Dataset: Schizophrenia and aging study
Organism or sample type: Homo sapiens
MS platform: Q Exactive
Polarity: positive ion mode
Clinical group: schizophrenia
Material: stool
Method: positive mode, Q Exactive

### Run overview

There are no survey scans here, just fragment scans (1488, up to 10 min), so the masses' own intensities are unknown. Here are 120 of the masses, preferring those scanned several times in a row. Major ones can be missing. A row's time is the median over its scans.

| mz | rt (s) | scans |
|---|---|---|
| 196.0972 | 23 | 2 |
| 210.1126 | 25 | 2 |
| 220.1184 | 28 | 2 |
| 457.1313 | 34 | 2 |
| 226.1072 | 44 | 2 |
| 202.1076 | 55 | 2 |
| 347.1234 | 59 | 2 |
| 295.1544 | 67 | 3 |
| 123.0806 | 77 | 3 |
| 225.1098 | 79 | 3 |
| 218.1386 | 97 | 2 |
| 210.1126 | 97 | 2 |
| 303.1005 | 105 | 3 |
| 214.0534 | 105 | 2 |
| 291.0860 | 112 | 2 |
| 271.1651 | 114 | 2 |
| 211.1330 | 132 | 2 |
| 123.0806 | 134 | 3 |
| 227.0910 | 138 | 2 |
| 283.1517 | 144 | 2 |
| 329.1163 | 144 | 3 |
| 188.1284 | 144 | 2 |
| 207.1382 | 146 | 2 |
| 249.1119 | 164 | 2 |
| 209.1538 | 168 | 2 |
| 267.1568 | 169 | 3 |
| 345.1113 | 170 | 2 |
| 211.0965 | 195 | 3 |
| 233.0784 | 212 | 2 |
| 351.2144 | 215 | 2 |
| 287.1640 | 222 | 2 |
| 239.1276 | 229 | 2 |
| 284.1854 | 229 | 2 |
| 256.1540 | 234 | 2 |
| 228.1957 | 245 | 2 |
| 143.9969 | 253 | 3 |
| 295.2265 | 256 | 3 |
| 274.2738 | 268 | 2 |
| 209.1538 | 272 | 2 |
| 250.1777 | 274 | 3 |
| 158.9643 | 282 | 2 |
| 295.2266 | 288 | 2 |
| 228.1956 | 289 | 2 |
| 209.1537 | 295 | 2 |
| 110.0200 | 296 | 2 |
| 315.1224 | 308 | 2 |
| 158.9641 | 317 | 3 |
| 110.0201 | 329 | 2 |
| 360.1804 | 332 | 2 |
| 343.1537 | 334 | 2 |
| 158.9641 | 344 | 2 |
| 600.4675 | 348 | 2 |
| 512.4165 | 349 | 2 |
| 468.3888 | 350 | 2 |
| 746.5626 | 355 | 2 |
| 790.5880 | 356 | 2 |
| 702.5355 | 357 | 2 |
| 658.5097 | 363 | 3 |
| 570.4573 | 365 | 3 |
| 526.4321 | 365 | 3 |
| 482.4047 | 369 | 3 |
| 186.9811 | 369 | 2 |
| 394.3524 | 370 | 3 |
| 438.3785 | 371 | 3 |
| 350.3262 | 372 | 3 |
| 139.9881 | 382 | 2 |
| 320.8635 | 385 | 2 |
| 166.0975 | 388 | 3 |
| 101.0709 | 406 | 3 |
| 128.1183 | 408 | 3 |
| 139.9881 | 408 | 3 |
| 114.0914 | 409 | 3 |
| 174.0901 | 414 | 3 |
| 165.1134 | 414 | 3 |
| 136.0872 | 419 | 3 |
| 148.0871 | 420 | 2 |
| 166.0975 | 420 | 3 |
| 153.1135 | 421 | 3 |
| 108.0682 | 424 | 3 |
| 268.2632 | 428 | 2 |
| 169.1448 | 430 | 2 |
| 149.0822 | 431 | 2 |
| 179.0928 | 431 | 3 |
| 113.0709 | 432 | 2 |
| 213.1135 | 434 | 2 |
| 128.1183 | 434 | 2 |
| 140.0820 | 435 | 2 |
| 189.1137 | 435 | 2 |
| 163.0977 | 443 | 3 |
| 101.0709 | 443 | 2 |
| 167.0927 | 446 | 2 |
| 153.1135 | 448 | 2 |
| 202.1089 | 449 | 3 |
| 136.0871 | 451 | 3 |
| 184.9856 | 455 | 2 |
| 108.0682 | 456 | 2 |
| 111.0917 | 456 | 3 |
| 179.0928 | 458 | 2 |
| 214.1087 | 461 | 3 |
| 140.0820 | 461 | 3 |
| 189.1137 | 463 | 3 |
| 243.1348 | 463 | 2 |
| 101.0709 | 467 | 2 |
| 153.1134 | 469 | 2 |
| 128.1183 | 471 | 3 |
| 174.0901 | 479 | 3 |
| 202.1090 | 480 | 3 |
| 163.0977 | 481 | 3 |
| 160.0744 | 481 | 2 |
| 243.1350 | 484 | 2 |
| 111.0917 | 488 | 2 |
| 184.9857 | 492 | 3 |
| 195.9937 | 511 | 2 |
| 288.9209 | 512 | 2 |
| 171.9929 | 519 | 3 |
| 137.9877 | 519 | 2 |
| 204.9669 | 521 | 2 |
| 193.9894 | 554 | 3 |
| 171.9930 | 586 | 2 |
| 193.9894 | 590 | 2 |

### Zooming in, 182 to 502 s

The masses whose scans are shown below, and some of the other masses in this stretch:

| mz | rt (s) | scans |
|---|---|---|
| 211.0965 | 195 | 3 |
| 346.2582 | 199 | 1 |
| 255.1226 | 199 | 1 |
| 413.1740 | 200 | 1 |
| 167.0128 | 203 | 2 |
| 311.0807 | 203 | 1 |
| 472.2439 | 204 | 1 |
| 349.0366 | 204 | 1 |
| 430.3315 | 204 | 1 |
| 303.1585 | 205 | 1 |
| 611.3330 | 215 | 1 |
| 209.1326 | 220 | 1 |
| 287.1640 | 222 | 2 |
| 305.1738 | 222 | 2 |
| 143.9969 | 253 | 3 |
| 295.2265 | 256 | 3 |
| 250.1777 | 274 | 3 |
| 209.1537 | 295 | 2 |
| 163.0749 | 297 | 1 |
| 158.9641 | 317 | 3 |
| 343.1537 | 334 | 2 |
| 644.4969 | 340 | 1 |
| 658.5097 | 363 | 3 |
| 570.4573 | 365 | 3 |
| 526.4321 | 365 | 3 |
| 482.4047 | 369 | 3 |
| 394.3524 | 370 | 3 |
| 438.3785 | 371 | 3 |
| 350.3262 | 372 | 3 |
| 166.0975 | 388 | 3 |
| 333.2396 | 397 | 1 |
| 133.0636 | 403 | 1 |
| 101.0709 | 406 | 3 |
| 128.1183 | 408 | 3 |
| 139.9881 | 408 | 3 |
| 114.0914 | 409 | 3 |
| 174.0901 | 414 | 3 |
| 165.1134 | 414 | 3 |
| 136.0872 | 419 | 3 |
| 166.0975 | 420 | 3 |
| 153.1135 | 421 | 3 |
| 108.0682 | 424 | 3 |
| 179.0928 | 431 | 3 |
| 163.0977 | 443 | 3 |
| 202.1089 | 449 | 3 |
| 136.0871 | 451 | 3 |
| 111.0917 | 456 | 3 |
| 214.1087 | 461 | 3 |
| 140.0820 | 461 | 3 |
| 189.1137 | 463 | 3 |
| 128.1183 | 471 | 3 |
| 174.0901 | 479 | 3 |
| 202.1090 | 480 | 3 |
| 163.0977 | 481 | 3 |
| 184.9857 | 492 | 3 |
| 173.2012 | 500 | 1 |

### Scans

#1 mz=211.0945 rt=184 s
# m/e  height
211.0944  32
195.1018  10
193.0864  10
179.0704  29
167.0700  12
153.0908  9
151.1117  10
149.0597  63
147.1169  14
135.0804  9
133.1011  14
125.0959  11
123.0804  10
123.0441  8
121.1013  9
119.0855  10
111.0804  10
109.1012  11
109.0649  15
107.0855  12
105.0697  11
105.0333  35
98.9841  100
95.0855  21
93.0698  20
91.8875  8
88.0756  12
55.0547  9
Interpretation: Tentative composition C9H16NaO4+. This ion alone may not settle the call.

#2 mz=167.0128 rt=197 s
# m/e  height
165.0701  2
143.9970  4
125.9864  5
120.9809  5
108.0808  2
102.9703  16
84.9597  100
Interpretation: Reads as inorganic or metal-containing ion.

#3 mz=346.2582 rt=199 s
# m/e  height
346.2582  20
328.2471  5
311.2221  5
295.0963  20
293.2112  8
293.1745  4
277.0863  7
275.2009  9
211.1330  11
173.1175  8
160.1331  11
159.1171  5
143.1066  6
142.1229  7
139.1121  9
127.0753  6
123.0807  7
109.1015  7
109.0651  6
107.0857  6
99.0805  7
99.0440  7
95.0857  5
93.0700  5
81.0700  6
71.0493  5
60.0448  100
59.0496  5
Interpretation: Tentative composition C18H36NO5+.

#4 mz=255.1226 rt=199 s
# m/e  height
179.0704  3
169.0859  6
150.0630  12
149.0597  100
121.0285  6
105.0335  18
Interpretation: Likely 2-[2-(2-hydroxyethoxy)ethoxy]ethyl benzoate, O=C(OCCOCCOCCO)c1ccccc1 (C13H18O5, [M+H]+). Class: Benzene and substituted derivatives.
Possible structures for C13H18O5 [M+H]+ (probability):
  79% 2-[2-(2-hydroxyethoxy)ethoxy]ethyl benzoate, O=C(OCCOCCOCCO)c1ccccc1
  21% other

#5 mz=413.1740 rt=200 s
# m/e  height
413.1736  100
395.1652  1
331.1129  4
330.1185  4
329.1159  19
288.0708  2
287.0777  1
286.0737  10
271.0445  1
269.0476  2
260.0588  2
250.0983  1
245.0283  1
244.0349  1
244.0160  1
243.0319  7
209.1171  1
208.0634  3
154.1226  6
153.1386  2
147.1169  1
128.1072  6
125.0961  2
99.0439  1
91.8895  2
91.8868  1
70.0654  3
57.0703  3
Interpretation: Tentative composition C19H29N2O6S+. This spectrum alone may not be enough to confirm it.

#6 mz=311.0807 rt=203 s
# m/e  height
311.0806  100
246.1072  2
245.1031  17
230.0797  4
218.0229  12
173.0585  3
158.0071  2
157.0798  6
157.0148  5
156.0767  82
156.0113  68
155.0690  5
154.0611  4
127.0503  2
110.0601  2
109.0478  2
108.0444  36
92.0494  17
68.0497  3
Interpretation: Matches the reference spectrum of Sulfadimethoxine. Formula C12H14N4O4S, ion [M+H]+, structure COc1cc(NS(=O)(=O)c2ccc(N)cc2)nc(OC)n1. The spectrum does not separate it from Sulfadoxine (COc1ncnc(NS(=O)(=O)c2ccc(N)cc2)c1OC). (Benzenoids / Benzene and substituted derivatives)

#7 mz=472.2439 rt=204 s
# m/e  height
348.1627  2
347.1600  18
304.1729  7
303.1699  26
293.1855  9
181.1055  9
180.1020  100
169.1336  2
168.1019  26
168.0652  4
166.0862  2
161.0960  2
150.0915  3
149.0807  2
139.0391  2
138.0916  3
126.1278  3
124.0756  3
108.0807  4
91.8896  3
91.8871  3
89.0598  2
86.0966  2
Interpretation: Assigned ions: 180.1020 C10H14NO2+, 168.1019 C9H14NO2+. Tentative composition C25H34N3O6+.

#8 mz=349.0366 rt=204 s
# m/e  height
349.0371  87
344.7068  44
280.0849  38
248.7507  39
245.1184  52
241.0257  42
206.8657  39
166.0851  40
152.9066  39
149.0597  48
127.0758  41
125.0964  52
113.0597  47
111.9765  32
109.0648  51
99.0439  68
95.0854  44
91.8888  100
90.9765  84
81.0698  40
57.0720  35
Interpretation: Elutes with scan 6, and the two masses fit one molecule, C12H14N4O4S, as [M+H]+ there and [M+K]+ here. That would make the ion C12H14KN4O4S+.

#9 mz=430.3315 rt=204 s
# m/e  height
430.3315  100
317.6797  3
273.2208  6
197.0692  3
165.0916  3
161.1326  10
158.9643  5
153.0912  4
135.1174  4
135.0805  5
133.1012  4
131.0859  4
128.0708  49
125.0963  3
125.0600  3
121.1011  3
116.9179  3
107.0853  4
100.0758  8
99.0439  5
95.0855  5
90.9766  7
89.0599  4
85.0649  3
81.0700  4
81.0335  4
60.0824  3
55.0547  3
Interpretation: Ion C27H44NO3+, likely [M+H]+ of C27H43NO3; structure open.

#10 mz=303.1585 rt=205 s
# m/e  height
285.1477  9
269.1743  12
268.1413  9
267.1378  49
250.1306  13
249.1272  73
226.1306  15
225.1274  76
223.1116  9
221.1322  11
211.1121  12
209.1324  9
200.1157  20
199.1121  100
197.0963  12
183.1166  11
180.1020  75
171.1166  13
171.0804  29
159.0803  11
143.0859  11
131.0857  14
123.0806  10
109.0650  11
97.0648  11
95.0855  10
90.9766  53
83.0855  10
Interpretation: Mass differences fit 2 H2O to 267.1378, 3 H2O to 249.1272, C5H8O4 to 171.1166. Fragments with one fitting formula: 171.1166 C13H15+, 143.0859 C11H11+, 131.0857 C10H11+, 109.0650 C7H9O+, 97.0648 C6H9O+.

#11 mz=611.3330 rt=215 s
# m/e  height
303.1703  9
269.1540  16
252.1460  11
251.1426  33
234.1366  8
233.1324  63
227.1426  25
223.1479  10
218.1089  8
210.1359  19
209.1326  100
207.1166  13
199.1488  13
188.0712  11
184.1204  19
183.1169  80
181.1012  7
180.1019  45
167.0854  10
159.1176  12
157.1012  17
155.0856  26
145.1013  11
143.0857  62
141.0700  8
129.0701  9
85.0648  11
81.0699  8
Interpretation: Fragments with one fitting formula: 157.1012 C12H13+, 155.0856 C12H11+, 145.1013 C11H13+, 143.0857 C11H11+, 85.0648 C5H9O+. Tentative formulas, best first: C34H47N2O8+, score 0.23.

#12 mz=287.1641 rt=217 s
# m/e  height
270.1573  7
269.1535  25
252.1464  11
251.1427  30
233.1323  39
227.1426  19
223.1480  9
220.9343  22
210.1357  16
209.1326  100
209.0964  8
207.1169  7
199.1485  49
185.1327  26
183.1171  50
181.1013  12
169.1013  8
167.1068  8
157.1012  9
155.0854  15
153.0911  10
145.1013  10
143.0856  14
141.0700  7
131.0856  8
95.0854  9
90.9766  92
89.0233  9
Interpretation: Mass differences fit H2O to 269.1535, 2 H2O to 251.1427, 3 H2O to 233.1323, C2H4O2 to 227.1426. Fragments: 209.1326 C16H17+, 183.1171 C14H15+. Ion C18H23O3+, likely [M+H]+ of C18H22O3; structure open.
Possible structures for C18H22O3 [M+H]+ (probability):
  10% 6-[2-(2-cyclopentylphenyl)ethenyl]-4-hydroxyoxan-2-one, O=C1CC(O)CC(C=Cc2ccccc2C2CCCC2)O1
  3% O=C1CC(O)CC2(CCC3c4ccccc4CCC3C2)O1
  87% other

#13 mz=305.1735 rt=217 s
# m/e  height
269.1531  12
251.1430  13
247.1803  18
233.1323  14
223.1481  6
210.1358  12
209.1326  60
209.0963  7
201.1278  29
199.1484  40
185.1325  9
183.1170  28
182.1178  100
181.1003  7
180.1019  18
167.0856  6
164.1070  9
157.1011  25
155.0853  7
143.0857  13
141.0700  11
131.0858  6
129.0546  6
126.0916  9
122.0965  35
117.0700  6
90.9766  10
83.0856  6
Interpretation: Mass differences fit 2 H2O to 269.1531, 3 H2O to 251.1430. Tentative composition C18H25O4+. A better scan would help confirm this.

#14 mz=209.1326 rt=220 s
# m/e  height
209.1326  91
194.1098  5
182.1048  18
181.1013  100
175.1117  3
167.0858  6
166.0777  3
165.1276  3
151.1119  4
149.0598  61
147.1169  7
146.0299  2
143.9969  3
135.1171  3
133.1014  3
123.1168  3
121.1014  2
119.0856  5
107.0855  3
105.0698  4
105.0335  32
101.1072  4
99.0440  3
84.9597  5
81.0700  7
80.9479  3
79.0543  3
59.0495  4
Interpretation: Mass differences fit C2H4 to 181.1013. Composition C16H17+; not identified further. A better scan would help confirm this.

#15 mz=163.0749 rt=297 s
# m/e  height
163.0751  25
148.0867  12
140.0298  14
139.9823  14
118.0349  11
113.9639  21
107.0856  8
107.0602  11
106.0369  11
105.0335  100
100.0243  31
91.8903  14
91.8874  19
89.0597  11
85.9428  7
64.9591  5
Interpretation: Composition C10H11O2+; not identified further. Some main peaks are unassigned, so the spectrum may be mixed.

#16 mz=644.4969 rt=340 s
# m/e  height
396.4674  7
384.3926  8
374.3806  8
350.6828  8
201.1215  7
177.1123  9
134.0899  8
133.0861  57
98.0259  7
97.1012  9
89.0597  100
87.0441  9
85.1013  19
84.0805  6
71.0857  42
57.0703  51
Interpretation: Tentatively CCCCCCCCCCCCOCCOCCOCCOCCOCCOCCOCCOCCOCCOCCO or a related isomer (C32H66O11, [M+NH4]+).

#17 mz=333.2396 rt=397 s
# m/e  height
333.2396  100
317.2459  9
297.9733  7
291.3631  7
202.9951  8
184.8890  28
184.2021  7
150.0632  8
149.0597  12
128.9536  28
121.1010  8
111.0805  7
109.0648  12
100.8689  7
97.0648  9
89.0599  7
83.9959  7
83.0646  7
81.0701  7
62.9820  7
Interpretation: Tentative composition C19H34NaO3+. This ion alone may not settle the call.

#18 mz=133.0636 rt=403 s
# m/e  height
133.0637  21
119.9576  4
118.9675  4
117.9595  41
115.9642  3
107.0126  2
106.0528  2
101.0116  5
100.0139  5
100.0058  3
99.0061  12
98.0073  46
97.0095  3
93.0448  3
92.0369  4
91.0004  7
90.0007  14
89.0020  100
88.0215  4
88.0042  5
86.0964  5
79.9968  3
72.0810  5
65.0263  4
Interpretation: Fragments with one fitting formula: 86.0964 C5H12N+, 72.0810 C4H10N+.

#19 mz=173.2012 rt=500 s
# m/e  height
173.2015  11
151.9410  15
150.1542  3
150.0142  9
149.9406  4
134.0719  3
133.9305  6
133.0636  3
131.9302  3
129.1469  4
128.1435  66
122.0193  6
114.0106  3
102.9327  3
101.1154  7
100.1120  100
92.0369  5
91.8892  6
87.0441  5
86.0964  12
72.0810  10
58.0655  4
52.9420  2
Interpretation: Mass differences fit C2H7N to 128.1435. Ion C10H25N2+, likely [M+H]+ of C10H24N2; structure open. Class: Organonitrogen compounds. A better scan would help confirm this.

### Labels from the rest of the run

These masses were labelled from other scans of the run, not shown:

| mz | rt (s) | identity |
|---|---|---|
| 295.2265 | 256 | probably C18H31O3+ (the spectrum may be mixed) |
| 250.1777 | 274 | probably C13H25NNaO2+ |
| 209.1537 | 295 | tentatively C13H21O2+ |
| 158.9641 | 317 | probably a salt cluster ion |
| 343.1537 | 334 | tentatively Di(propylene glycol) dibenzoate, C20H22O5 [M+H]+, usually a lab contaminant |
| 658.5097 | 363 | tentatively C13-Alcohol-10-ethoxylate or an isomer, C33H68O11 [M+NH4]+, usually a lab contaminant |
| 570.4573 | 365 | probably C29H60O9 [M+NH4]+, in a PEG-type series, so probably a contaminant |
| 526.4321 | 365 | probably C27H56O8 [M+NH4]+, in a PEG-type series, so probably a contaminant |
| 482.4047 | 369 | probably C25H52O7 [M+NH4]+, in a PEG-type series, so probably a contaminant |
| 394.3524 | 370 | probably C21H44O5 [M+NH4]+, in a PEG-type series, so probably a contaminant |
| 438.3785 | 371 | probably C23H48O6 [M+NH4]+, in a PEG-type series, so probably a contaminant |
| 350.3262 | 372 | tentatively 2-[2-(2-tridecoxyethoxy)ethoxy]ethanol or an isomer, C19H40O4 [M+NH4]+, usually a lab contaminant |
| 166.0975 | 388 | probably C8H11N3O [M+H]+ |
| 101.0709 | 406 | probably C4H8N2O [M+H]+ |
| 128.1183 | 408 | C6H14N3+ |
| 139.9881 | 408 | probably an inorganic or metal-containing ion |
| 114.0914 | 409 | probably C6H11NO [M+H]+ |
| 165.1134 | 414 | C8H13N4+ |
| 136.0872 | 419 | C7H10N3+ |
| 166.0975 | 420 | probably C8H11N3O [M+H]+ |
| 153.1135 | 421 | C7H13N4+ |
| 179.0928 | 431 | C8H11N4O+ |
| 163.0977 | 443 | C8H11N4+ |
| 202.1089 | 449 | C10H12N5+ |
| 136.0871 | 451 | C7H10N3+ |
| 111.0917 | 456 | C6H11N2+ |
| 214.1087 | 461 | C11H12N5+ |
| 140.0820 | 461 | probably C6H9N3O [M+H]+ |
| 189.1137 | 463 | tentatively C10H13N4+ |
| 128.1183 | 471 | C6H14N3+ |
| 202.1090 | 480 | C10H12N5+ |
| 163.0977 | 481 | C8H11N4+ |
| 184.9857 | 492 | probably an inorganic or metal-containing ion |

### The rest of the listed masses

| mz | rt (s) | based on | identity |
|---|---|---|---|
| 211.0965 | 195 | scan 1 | tentatively C9H16NaO4+ |
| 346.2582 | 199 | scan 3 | tentatively C18H36NO5+ |
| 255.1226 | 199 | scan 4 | likely 2-[2-(2-hydroxyethoxy)ethoxy]ethyl benzoate, C13H18O5 [M+H]+, usually a lab contaminant |
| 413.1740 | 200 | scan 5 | tentatively C19H29N2O6S+ |
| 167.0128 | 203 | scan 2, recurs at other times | probably an inorganic or metal-containing ion (perhaps background, or a peak's tail) |
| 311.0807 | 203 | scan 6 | putatively Sulfadimethoxine or an isomer, C12H14N4O4S [M+H]+, often an added standard |
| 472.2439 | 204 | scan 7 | tentatively C25H34N3O6+ |
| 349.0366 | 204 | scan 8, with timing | probably [M+K]+ of the molecule that gives 311.0807 (putatively Sulfadimethoxine or an isomer), often an added standard |
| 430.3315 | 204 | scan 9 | probably C27H43NO3 [M+H]+ |
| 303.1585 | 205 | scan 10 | unassigned |
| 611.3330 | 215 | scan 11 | unassigned |
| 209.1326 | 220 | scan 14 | probably C16H17+ |
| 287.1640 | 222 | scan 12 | probably C18H22O3 [M+H]+ |
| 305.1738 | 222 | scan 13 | tentatively C18H25O4+ |
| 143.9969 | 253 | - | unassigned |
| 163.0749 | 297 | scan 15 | probably C10H11O2+ (the spectrum may be mixed) |
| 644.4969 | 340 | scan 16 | tentatively CCCCCCCCCCCCOCCOCCOCCOCCOCCOCCOCCOCCOCCOCCO or an isomer, C32H66O11 [M+NH4]+, usually a lab contaminant |
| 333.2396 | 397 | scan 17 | tentatively C19H34NaO3+ |
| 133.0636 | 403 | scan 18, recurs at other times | unassigned (perhaps background, or a peak's tail) |
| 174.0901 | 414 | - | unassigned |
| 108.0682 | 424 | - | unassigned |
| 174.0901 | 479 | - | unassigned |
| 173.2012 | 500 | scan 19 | probably C10H24N2 [M+H]+ |

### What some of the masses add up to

- At 203 s, 2 masses probably come from one molecule, putatively Sulfadimethoxine or an isomer (C12H14N4O4S), often an added standard: 311.0807 [M+H]+ and 349.0366 [M+K]+.